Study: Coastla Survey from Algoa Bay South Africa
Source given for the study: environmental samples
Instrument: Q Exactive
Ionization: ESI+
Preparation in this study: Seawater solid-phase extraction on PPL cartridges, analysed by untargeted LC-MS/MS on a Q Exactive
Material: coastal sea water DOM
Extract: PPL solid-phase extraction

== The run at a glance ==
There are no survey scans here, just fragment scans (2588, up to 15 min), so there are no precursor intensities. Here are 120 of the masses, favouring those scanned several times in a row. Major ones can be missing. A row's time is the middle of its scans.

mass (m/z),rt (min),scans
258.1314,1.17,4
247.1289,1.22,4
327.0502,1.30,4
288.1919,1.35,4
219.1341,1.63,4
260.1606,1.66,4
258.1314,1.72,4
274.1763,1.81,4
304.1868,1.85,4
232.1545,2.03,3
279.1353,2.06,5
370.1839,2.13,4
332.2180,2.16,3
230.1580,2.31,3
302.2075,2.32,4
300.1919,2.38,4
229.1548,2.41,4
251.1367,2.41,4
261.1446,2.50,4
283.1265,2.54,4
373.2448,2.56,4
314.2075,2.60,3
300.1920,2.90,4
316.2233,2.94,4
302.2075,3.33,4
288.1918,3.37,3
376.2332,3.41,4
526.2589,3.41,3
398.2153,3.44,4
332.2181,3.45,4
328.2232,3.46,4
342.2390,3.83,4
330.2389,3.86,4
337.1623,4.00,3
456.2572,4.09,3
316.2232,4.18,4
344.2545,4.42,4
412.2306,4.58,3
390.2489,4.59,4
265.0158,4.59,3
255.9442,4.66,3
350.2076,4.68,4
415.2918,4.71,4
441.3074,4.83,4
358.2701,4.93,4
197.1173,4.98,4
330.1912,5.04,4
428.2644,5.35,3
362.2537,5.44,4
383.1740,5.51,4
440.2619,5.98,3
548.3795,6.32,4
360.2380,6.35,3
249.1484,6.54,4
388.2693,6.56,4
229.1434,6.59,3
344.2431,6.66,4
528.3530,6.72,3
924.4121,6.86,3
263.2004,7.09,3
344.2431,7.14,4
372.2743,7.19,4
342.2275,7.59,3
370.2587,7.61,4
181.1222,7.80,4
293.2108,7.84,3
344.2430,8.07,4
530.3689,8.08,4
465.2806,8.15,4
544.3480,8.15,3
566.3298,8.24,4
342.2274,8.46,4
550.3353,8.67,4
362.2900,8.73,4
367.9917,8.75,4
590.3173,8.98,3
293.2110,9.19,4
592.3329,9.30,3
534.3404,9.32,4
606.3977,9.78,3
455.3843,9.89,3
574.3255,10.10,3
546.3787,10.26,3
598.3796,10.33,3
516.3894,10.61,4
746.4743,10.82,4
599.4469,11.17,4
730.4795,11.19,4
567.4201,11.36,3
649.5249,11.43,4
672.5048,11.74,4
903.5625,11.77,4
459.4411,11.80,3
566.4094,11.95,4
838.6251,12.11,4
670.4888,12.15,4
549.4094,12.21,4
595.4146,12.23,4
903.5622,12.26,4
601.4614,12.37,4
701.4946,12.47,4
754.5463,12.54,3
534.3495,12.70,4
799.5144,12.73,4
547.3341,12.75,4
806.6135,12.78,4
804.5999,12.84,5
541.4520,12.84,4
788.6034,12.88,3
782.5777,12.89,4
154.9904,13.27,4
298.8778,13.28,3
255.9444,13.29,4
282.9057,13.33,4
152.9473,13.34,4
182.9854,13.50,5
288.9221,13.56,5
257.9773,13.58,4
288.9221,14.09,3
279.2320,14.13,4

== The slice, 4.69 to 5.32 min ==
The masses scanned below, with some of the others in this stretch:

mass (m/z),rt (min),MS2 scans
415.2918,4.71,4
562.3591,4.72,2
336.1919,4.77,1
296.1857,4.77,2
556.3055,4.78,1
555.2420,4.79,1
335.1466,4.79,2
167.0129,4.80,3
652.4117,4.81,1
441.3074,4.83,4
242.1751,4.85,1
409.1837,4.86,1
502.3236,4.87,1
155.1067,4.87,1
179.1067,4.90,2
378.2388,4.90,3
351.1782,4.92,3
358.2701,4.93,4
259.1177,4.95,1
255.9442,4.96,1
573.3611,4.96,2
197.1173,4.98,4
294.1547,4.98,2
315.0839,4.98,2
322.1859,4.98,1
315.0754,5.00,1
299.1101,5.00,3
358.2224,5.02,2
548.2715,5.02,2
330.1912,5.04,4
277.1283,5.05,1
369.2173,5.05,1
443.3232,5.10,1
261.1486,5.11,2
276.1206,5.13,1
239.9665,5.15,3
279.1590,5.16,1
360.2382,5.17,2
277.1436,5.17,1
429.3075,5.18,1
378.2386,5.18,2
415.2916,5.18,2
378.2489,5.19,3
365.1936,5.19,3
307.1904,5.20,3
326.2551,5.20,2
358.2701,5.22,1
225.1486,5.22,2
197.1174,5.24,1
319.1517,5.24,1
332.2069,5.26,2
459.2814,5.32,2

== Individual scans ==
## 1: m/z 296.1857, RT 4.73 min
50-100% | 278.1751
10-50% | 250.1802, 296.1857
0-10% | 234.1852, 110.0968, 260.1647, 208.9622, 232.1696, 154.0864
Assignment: The ion is C16H26NO4+.
Peak formulas, by exact mass: 296.1857 C16H26NO4+ precursor; 278.1751 C16H24NO3+ (loss of H2O); 250.1802 C15H24NO2+ (loss of CH2O2); 234.1852 C15H24NO+ (loss of CH2O3)
Candidates for C16H25NO4 [M+H]+, with the chance of each: 8% CC(C)C1C(O)OC(=O)C1C1CCC2CN(C)C(=O)C21C; 6% CCCCCCCC1C(C(=O)O)=C(C)NC(C)=C1C(=O)O; 86% not listed

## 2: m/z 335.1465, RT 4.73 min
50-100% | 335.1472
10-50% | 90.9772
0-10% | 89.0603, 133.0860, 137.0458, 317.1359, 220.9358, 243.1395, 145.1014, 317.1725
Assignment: Ion C16H24NaO6+, likely [M+Na]+ of C16H24O6; structure open.

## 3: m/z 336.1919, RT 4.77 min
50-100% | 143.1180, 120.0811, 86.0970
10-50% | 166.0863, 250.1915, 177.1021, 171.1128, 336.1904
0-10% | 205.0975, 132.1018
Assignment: Tentatively Gly-Leu-Phe, CC(C)CC(NC(=O)CN)C(=O)NC(Cc1ccccc1)C(=O)O or a related isomer (C17H25N3O4, [M+H]+).
Peak formulas, by exact mass: 336.1904 C17H26N3O4+ precursor; 250.1915 C14H24N3O+ (loss of C3H2O3); 205.0975 C11H13N2O2+; 177.1021 C10H13N2O+; 171.1128 C8H15N2O2+; 166.0863 C9H12NO2+; 143.1180 C7H15N2O+; 132.1018 C6H14NO2+; 120.0811 C8H10N+; 86.0970 C5H12N+
Candidates for C17H25N3O4 [M+H]+, with the chance of each: 29% Gly-Leu-Phe, CC(C)CC(NC(=O)CN)C(=O)NC(Cc1ccccc1)C(=O)O; 5% Gly-Phe-Leu, CC(C)CC(NC(=O)C(Cc1ccccc1)NC(=O)CN)C(=O)O; 5% Gly-Phe-Ile, CCC(C)C(NC(=O)C(Cc1ccccc1)NC(=O)CN)C(=O)O; 5% Gly-Ile-Phe, CCC(C)C(NC(=O)CN)C(=O)NC(Cc1ccccc1)C(=O)O; 56% not listed

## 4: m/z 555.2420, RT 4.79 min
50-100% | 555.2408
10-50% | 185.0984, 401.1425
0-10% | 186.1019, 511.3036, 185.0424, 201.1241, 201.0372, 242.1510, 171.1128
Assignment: Small ions: 171.1128 C8H15N2O2+.

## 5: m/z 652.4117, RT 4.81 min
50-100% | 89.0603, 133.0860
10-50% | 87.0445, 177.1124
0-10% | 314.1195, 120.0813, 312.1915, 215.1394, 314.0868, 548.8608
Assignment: [M+NH4]+ of C28H58O15, probably HO-PEG14-OH, OCCOCCOCCOCCOCCOCCOCCOCCOCCOCCOCCOCCOCCOCCO. Class: Organooxygen compounds.
Peak formulas, by exact mass: 314.0868 C13H16NO8+; 177.1124 C8H17O4+; 133.0860 C6H13O3+; 89.0603 C4H9O2+; 87.0445 C4H7O2+
Candidates for C28H58O15 [M+NH4]+, with the chance of each: 83% HO-PEG14-OH, OCCOCCOCCOCCOCCOCCOCCOCCOCCOCCOCCOCCOCCOCCO; 17% not listed

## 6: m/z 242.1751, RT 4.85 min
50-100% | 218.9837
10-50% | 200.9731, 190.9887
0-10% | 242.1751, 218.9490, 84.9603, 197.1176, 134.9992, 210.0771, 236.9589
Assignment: Ion formula probably C13H24NO3+. This ion alone may not settle the call. Much of the strong signal is not assigned to this ion.

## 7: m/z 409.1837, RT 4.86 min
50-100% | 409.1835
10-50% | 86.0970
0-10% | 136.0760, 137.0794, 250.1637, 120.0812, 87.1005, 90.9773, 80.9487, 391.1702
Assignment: Small ions: 136.0760 C8H10NO+, 120.0812 C8H10N+, 86.0970 C5H12N+. Often a marker: 136.0760 (tyrosine immonium), 120.0812 (phenylalanine immonium), 86.0970 (leucine or isoleucine immonium); isomers are possible.

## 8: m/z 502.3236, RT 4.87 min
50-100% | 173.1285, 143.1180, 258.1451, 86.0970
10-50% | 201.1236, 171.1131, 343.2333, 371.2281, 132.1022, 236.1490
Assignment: Ion C23H44N5O7+, likely [M+H]+ of C23H43N5O7; structure open.
Peak formulas, by exact mass: 371.2281 C17H31N4O5+; 343.2333 C16H31N4O4+; 258.1451 C11H20N3O4+; 236.1490 C10H22NO5+; 201.1236 C9H17N2O3+; 173.1285 C8H17N2O2+; 171.1131 C8H15N2O2+; 143.1180 C7H15N2O+; 132.1022 C6H14NO2+; 86.0970 C5H12N+

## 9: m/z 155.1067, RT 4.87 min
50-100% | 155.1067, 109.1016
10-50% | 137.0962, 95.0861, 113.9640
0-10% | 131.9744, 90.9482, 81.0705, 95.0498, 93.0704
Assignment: Ion C9H15O2+, likely [M+H]+ of C9H14O2; structure open.
Peak formulas, by exact mass: 155.1067 C9H15O2+ precursor; 137.0962 C9H13O+ (loss of H2O); 109.1016 C8H13+ (loss of CH2O2); 95.0861 C7H11+ (loss of C2H4O2); 81.0705 C6H9+ (loss of C3H6O2)
Candidates for C9H14O2 [M+H]+, with the chance of each: 43% 2-nonen-4-olide, CCCCCC1C=CC(=O)O1; 5% 2-butan-2-yl-2,3-dihydropyran-6-one, CCC(C)C1CC=CC(=O)O1; 3% 2-butyl-3-methyl-2H-furan-5-one, CCCCC1OC(=O)C=C1C; 49% not listed

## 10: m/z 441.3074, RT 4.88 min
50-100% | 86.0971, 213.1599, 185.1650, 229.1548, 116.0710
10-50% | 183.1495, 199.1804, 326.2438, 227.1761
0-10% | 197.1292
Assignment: Ion C22H41N4O5+, likely [M+H]+ of C22H40N4O5; structure open.
Peak formulas, by exact mass: 326.2438 C17H32N3O3+; 229.1548 C11H21N2O3+; 227.1761 C12H23N2O2+; 213.1599 C11H21N2O2+; 199.1804 C11H23N2O+; 197.1292 C10H17N2O2+; 185.1650 C10H21N2O+; 183.1495 C10H19N2O+; 116.0710 C5H10NO2+; 86.0971 C5H12N+

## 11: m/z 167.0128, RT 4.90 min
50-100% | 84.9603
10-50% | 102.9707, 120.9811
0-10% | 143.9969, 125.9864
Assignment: Likely inorganic or metal-containing ion.

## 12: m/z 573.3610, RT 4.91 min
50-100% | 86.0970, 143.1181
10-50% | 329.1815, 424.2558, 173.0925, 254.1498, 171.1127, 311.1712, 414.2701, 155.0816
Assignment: Ion C26H49N6O8+, likely [M+H]+ of C26H48N6O8; structure open.
Peak formulas, by exact mass: 424.2558 C20H34N5O5+; 329.1815 C14H25N4O5+; 254.1498 C12H20N3O3+; 173.0925 C7H13N2O3+; 171.1127 C8H15N2O2+; 155.0816 C7H11N2O2+; 143.1181 C7H15N2O+; 86.0970 C5H12N+

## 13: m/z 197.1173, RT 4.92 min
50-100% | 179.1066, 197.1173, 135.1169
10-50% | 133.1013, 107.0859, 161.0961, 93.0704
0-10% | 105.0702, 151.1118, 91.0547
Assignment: [M+H]+ of Loliolide (C11H16O3); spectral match. CC1(C)CC(O)CC2(C)OC(=O)C=C12. Class: Organoheterocyclic compounds / Benzofurans.
Peak formulas, by exact mass: 197.1173 C11H17O3+ precursor; 179.1066 C11H15O2+ (loss of H2O); 161.0961 C11H13O+ (loss of 2 H2O); 151.1118 C10H15O+ (loss of CH2O2); 135.1169 C10H15+ (loss of CH2O3); 133.1013 C10H13+ (loss of CH2O2 + H2O); 107.0859 C8H11+ (loss of C3H6O3); 105.0702 C8H9+ (loss of C3H8O3); 93.0704 C7H9+; 91.0547 C7H7+

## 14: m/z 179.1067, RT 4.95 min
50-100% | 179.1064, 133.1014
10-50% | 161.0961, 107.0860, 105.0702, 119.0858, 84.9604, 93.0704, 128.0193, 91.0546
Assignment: Appears at about the same time as scan 13, and together they fit one molecule, C11H16O3, as [M+H]+ there and [M+H-H2O]+ here. That would make the ion C11H15O2+.
Peak formulas, by exact mass: 179.1064 C11H15O2+ precursor; 161.0961 C11H13O+ (loss of H2O); 133.1014 C10H13+ (loss of CH2O2); 119.0858 C9H11+ (loss of C2H4O2); 107.0860 C8H11+ (loss of C3H4O2); 105.0702 C8H9+ (loss of C3H6O2); 93.0704 C7H9+ (loss of C4H6O2); 91.0546 C7H7+ (loss of C4H8O2)
Candidates, with the chance of each: 19% Loliolide, CC1(C)CC(O)CC2(C)OC(=O)C=C12 as [M+H-H2O]+; 4% 4a,7-dimethyl-6,8a-dihydro-5H-chromen-2-one, CC1=CC2OC(=O)C=CC2(C)CC1 as [M+H]+; 77% not listed

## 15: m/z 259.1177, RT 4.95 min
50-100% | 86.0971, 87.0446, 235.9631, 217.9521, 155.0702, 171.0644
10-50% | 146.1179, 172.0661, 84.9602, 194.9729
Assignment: Small ions: 155.0702 C8H11O3+, 87.0446 C4H7O2+, 86.0971 C5H12N+. Often a marker: 86.0971 (leucine or isoleucine immonium); isomers are possible.

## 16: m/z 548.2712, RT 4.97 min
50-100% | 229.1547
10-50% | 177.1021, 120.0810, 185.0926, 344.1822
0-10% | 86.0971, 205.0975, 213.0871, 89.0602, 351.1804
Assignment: Ion C26H38N5O8+, likely [M+H]+ of C26H37N5O8; structure open.
Peak formulas, by exact mass: 344.1822 C15H26N3O6+; 229.1547 C11H21N2O3+; 213.0871 C9H13N2O4+; 205.0975 C11H13N2O2+; 185.0926 C8H13N2O3+; 177.1021 C10H13N2O+; 120.0810 C8H10N+; 89.0602 C4H9O2+; 86.0971 C5H12N+
Candidates for C26H37N5O8 [M+H]+, with the chance of each: 7% CCC(C)C(NC(=O)C1CCCN1C(=O)C(CC(=O)O)NC(=O)C(Cc1ccccc1)NC(=O)CN)C(=O)O (in silico); 3% CC(C)CC(NC(=O)C1CCCN1C(=O)C(CC(=O)O)NC(=O)C(Cc1ccccc1)NC(=O)CN)C(=O)O (in silico); 90% not listed

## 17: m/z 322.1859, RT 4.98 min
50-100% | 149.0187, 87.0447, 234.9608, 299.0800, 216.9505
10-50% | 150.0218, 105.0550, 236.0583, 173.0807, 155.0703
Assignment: Small ions: 105.0550 C4H9O3+, 87.0447 C4H7O2+.

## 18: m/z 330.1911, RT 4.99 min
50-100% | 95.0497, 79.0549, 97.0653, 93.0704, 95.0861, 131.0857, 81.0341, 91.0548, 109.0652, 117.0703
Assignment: Ion C16H28NO6+, likely [M+NH4]+ of C16H24O6; structure open.
Peak formulas, by exact mass: 131.0857 C10H11+; 117.0703 C9H9+; 109.0652 C7H9O+; 97.0653 C6H9O+; 95.0861 C7H11+; 95.0497 C6H7O+; 93.0704 C7H9+; 91.0548 C7H7+; 81.0341 C5H5O+; 79.0549 C6H7+

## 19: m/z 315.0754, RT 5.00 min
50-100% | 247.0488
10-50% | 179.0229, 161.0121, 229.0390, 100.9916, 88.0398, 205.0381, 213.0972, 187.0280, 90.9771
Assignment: Small ions: 88.0398 C3H6NO2+.

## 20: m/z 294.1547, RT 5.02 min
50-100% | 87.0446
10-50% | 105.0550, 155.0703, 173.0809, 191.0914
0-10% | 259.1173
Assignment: Tentatively 3R-[3R-(3R-Hydroxybutyryloxy)-butyryloxy)buteric acid, CC(O)CC(=O)OC(C)CC(=O)OC(C)CC(=O)O (C12H20O7, [M+NH4]+). Class: Carboxylic acids and derivatives.
Peak formulas, by exact mass: 259.1173 C12H19O6+ (loss of H2O + NH3); 191.0914 C8H15O5+; 173.0809 C8H13O4+; 155.0703 C8H11O3+; 105.0550 C4H9O3+; 87.0446 C4H7O2+
Candidates for C12H20O7 [M+NH4]+, with the chance of each: 70% 3R-[3R-(3R-Hydroxybutyryloxy)-butyryloxy)buteric acid, CC(O)CC(=O)OC(C)CC(=O)OC(C)CC(=O)O; 30% not listed

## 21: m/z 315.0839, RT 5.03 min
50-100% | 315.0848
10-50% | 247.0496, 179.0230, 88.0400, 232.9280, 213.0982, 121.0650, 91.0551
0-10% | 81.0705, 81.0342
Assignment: Appears at about the same time as scan 20, and the two masses fit one molecule, C12H20O7, as [M+NH4]+ there and [M+K]+ here. Going by this scan only: Small ions: 121.0650 C8H9O+, 88.0400 C3H6NO2+, 81.0705 C6H9+, 81.0342 C5H5O+.

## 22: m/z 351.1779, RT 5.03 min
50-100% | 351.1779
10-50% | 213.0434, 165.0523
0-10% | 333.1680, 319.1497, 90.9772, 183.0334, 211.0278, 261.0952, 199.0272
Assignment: Ion C17H28NaO6+, likely [M+Na]+ of C17H28O6; structure open.

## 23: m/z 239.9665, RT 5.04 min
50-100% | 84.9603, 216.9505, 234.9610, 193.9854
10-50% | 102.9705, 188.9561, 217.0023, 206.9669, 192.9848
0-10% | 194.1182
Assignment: Likely inorganic or metal-containing ion.

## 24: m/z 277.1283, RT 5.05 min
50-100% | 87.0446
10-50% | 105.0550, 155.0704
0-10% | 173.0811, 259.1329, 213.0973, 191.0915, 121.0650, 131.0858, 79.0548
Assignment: Elutes with scan 20, and the two masses fit one molecule, C12H20O7, as [M+NH4]+ there and [M+H]+ here. The ion is then C12H21O7+.
Peak formulas, by exact mass: 213.0973 C7H17O7+ (loss of C5H4); 173.0811 C8H13O4+; 155.0704 C8H11O3+; 105.0550 C4H9O3+; 87.0446 C4H7O2+
Candidates, with the chance of each: 43% 3R-[3R-(3R-Hydroxybutyryloxy)-butyryloxy)buteric acid, CC(O)CC(=O)OC(C)CC(=O)OC(C)CC(=O)O as [M+H]+; 4% CC(O)CC(=O)OCC(O)C(O)COC(=O)CC(C)O as [M+H-H2O]+; 53% not listed

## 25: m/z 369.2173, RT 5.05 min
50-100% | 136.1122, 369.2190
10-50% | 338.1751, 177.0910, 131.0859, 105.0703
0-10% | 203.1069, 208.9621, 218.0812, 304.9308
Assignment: Ion C22H29N2O3+, likely [M+H]+ of C22H28N2O3; structure open.
Peak formulas, by exact mass: 369.2190 C22H29N2O3+ precursor; 338.1751 C21H24NO3+ (loss of CH5N); 218.0812 C12H12NO3+; 203.1069 C13H15O2+; 177.0910 C11H13O2+; 136.1122 C9H14N+; 131.0859 C10H11+; 105.0703 C8H9+

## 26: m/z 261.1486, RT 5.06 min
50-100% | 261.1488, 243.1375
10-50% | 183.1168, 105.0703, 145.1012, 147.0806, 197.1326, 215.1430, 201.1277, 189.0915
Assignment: Losses from the precursor: H2O to 243.1375, CH2O2 to 215.1430, C2H4O2 to 201.1277, CH2O2 + H2O to 197.1326. Small ions: 145.1012 C11H13+, 105.0703 C8H9+.

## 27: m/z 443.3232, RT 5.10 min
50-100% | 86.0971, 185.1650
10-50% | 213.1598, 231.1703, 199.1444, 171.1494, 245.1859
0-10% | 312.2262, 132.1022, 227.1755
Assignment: Ion C22H43N4O5+, likely [M+H]+ of C22H42N4O5; structure open.
Peak formulas, by exact mass: 245.1859 C12H25N2O3+; 231.1703 C11H23N2O3+; 213.1598 C11H21N2O2+; 199.1444 C10H19N2O2+; 185.1650 C10H21N2O+; 171.1494 C9H19N2O+; 132.1022 C6H14NO2+; 86.0971 C5H12N+

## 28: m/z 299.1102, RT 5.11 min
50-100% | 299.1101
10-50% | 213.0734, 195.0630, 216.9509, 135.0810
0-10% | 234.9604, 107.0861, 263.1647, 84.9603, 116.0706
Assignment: Comes out with scan 20, and the two masses fit one molecule, C12H20O7, as [M+NH4]+ there and [M+Na]+ here. That would make the ion C12H20NaO7+.
Peak formulas, by exact mass: 299.1101 C12H20NaO7+ precursor; 213.0734 C8H14NaO5+ (loss of C4H6O2); 195.0630 C8H12NaO4+; 135.0810 C9H11O+; 107.0861 C8H11+

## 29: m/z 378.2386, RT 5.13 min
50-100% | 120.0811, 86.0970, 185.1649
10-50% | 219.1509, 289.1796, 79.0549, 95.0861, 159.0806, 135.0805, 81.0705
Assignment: Tentatively Ile-Val-Phe, CCC(C)C(N)C(=O)NC(C(=O)NC(Cc1ccccc1)C(=O)O)C(C)C or a related isomer (C20H31N3O4, [M+H]+). Class: Polypeptides. A better scan would help confirm this.
Peak formulas, by exact mass: 289.1796 C18H25O3+ (loss of C2H7N3O); 185.1649 C10H21N2O+; 159.0806 C11H11O+; 135.0805 C9H11O+; 120.0811 C8H10N+; 95.0861 C7H11+; 86.0970 C5H12N+; 81.0705 C6H9+; 79.0549 C6H7+
Candidates for C20H31N3O4 [M+H]+, with the chance of each: 11% Ile-Val-Phe, CCC(C)C(N)C(=O)NC(C(=O)NC(Cc1ccccc1)C(=O)O)C(C)C; 8% Leu-Val-Phe, CC(C)CC(N)C(=O)NC(C(=O)NC(Cc1ccccc1)C(=O)O)C(C)C; 5% Val-Leu-Phe, CC(C)CC(NC(=O)C(N)C(C)C)C(=O)NC(Cc1ccccc1)C(=O)O; 5% Val-Ile-Phe, CCC(C)C(NC(=O)C(N)C(C)C)C(=O)NC(Cc1ccccc1)C(=O)O; 71% not listed

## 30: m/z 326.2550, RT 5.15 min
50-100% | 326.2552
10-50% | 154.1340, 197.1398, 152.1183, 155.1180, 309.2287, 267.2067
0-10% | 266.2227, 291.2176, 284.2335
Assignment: The ion is C16H32N5O2+.
Peak formulas, by exact mass: 326.2552 C16H32N5O2+ precursor; 309.2287 C16H29N4O2+ (loss of NH3); 291.2176 C16H27N4O+ (loss of H2O + NH3); 284.2335 C15H30N3O2+ (loss of CH2N2); 267.2067 C15H27N2O2+ (loss of CH5N3); 266.2227 C15H28N3O+ (loss of CH4N2O); 197.1398 C9H17N4O+; 155.1180 C8H15N2O+; 154.1340 C8H16N3+; 152.1183 C8H14N3+

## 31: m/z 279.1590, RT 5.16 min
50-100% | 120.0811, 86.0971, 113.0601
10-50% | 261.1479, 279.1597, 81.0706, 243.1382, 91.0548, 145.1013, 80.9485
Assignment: Losses from the precursor: H2O to 261.1479, 2 H2O to 243.1382. Small ions: 145.1013 C11H13+, 120.0811 C8H10N+, 113.0601 C6H9O2+, 91.0548 C7H7+, 86.0971 C5H12N+, 81.0706 C6H9+. Often a marker: 120.0811 (phenylalanine immonium), 91.0548 (benzyl or tropylium), 86.0971 (leucine or isoleucine immonium); isomers are possible.

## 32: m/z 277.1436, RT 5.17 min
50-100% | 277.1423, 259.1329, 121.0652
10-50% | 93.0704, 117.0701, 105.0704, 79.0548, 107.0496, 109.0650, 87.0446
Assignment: The ion is C16H21O4+.
Peak formulas, by exact mass: 277.1423 C16H21O4+ precursor; 259.1329 C16H19O3+ (loss of H2O); 121.0652 C8H9O+; 117.0701 C9H9+; 109.0650 C7H9O+; 107.0496 C7H7O+; 105.0704 C8H9+; 93.0704 C7H9+; 87.0446 C4H7O2+; 79.0548 C6H7+

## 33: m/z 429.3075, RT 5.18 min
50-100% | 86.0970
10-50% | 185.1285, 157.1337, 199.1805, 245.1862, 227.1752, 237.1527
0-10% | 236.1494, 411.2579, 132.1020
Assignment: Ion C21H41N4O5+, likely [M+H]+ of C21H40N4O5; structure open. Class: Polypeptides.
Peak formulas, by exact mass: 245.1862 C12H25N2O3+; 236.1494 C10H22NO5+; 227.1752 C12H23N2O2+; 199.1805 C11H23N2O+; 185.1285 C9H17N2O2+; 157.1337 C8H17N2O+; 132.1020 C6H14NO2+; 86.0970 C5H12N+

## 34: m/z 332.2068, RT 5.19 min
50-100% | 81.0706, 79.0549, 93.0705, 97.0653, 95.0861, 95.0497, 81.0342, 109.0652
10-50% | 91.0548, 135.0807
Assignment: Ion C16H30NO6+, likely [M+NH4]+ of C16H26O6; structure open.
Peak formulas, by exact mass: 135.0807 C9H11O+; 109.0652 C7H9O+; 97.0653 C6H9O+; 95.0861 C7H11+; 95.0497 C6H7O+; 93.0705 C7H9+; 91.0548 C7H7+; 81.0706 C6H9+; 81.0342 C5H5O+; 79.0549 C6H7+
Candidates for C16H26O6 [M+NH4]+, with the chance of each: 5% OC(CCC(O)C1CCC(C2CO2)O1)C1CCC(C2CO2)O1; 5% O=C(O)CCCCCC1OC1CC1OC1CCCCC(=O)O (in silico); 90% not listed

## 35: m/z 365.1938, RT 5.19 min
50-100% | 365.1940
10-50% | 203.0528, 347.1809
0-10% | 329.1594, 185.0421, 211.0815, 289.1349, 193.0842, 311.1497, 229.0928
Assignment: The ion is C18H30NaO6+. This ion alone may not settle the call.

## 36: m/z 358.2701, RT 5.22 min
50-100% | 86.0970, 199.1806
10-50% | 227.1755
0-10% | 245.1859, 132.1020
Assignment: Ion C18H36N3O4+, likely [M+H]+ of C18H35N3O4; structure open.
Peak formulas, by exact mass: 245.1859 C12H25N2O3+; 227.1755 C12H23N2O2+; 199.1806 C11H23N2O+; 86.0970 C5H12N+
Candidates for C18H35N3O4 [M+H]+, with the chance of each: 15% Leu-leu-leu, CC(C)CC(N)C(=O)NC(CC(C)C)C(=O)NC(CC(C)C)C(=O)O; 4% Ile-Ile-Ile, CCC(C)C(N)C(=O)NC(C(=O)NC(C(=O)O)C(C)CC)C(C)CC; 81% not listed

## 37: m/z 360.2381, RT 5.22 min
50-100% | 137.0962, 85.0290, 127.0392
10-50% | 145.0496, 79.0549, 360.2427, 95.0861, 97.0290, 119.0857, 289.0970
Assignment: The ion is C18H34NO6+.
Peak formulas, by exact mass: 360.2427 C18H34NO6+ precursor; 145.0496 C6H9O4+; 137.0962 C9H13O+; 127.0392 C6H7O3+; 119.0857 C9H11+; 97.0290 C5H5O2+; 95.0861 C7H11+; 85.0290 C4H5O2+; 79.0549 C6H7+

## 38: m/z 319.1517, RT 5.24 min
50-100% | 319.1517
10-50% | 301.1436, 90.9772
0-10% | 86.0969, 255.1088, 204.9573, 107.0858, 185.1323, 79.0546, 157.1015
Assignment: Small ions: 157.1015 C12H13+, 107.0858 C8H11+, 86.0969 C5H12N+, 79.0546 C6H7+. Often a marker: 86.0969 (leucine or isoleucine immonium); isomers are possible.

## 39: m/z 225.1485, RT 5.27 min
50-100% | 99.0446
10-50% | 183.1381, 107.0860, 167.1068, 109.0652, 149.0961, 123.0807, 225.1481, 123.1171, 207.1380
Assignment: Ion C13H21O3+, likely [M+H]+ of C13H20O3; structure open.
Peak formulas, by exact mass: 225.1481 C13H21O3+ precursor; 207.1380 C13H19O2+ (loss of H2O); 183.1381 C11H19O2+ (loss of C2H2O); 167.1068 C10H15O2+ (loss of C3H6O); 149.0961 C10H13O+ (loss of C3H8O2); 123.1171 C9H15+; 123.0807 C8H11O+; 109.0652 C7H9O+; 107.0860 C8H11+; 99.0446 C5H7O2+

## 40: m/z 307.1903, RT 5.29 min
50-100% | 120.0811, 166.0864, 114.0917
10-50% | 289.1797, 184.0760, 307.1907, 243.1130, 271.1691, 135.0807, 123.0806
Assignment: Losses from the precursor: H2O to 289.1797, 2 H2O to 271.1691. Small ions: 135.0807 C9H11O+, 123.0806 C8H11O+, 120.0811 C8H10N+, 114.0917 C6H12NO+. Often a marker: 120.0811 (phenylalanine immonium); isomers are possible.

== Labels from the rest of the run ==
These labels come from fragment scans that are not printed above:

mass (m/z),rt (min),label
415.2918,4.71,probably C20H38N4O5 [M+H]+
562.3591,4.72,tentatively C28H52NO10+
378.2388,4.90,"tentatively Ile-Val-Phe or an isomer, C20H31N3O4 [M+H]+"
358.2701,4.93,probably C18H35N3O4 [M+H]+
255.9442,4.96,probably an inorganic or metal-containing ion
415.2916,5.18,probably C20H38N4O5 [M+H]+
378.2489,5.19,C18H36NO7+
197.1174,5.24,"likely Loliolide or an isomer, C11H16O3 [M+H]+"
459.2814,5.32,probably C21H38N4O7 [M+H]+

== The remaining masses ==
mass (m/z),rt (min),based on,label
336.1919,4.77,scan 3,"tentatively Gly-Leu-Phe or an isomer, C17H25N3O4 [M+H]+"
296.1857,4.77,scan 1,C16H26NO4+
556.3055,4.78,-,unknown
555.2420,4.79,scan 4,unknown
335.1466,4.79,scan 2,probably C16H24O6 [M+Na]+
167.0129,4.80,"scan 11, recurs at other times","probably an inorganic or metal-containing ion (perhaps background, or a peak's tail)"
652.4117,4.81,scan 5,"likely HO-PEG14-OH, C28H58O15 [M+NH4]+, usually a lab contaminant"
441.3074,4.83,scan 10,probably C22H40N4O5 [M+H]+
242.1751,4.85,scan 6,tentatively C13H24NO3+ (the spectrum may be mixed)
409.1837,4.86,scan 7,unknown
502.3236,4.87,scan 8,probably C23H43N5O7 [M+H]+
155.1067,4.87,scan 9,probably C9H14O2 [M+H]+
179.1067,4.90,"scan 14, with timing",probably [M+H-H2O]+ of the molecule that gives 197.1173 (putatively Loliolide)
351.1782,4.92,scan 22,probably C17H28O6 [M+Na]+
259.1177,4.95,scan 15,unknown
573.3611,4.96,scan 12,probably C26H48N6O8 [M+H]+
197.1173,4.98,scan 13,"putatively Loliolide, C11H16O3 [M+H]+"
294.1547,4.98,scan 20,"tentatively 3R-[3R-(3R-Hydroxybutyryloxy)-butyryloxy)buteric acid, C12H20O7 [M+NH4]+"
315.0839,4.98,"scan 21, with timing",probably [M+K]+ of the molecule that gives 294.1547 (C12H20O7)
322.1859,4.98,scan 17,unknown
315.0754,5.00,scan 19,unknown
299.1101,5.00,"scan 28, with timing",probably [M+Na]+ of the molecule that gives 294.1547 (C12H20O7)
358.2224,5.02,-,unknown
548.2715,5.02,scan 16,probably C26H37N5O8 [M+H]+
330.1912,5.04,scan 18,probably C16H24O6 [M+NH4]+
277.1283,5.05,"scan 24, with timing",probably [M+H]+ of the molecule that gives 294.1547 (C12H20O7)
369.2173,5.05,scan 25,probably C22H28N2O3 [M+H]+
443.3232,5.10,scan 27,probably C22H42N4O5 [M+H]+
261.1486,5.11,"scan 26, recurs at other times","unknown (perhaps background, or a peak's tail)"
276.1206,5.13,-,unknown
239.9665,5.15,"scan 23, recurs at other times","probably an inorganic or metal-containing ion (perhaps background, or a peak's tail)"
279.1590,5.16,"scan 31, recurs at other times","unknown (perhaps background, or a peak's tail)"
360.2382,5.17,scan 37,C18H34NO6+
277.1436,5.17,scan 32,C16H21O4+
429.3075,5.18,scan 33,probably C21H40N4O5 [M+H]+
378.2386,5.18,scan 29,"tentatively Ile-Val-Phe or an isomer, C20H31N3O4 [M+H]+"
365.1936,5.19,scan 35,probably C18H30NaO6+
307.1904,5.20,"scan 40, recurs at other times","unknown (perhaps background, or a peak's tail)"
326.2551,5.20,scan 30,C16H32N5O2+
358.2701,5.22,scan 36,probably C18H35N3O4 [M+H]+
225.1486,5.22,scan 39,probably C13H20O3 [M+H]+
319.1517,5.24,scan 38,unknown
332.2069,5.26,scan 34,probably C16H26O6 [M+NH4]+

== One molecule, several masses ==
- At 4.98 min, 2 masses probably come from one molecule, putatively Loliolide (C11H16O3): 197.1173 [M+H]+ and 179.1067 [M+H-H2O]+.
- At 4.98 min, 4 masses probably come from one molecule, tentatively 3R-[3R-(3R-Hydroxybutyryloxy)-butyryloxy)buteric acid (C12H20O7): 294.1547 [M+NH4]+, 277.1283 [M+H]+, 299.1101 [M+Na]+ and 315.0839 [M+K]+.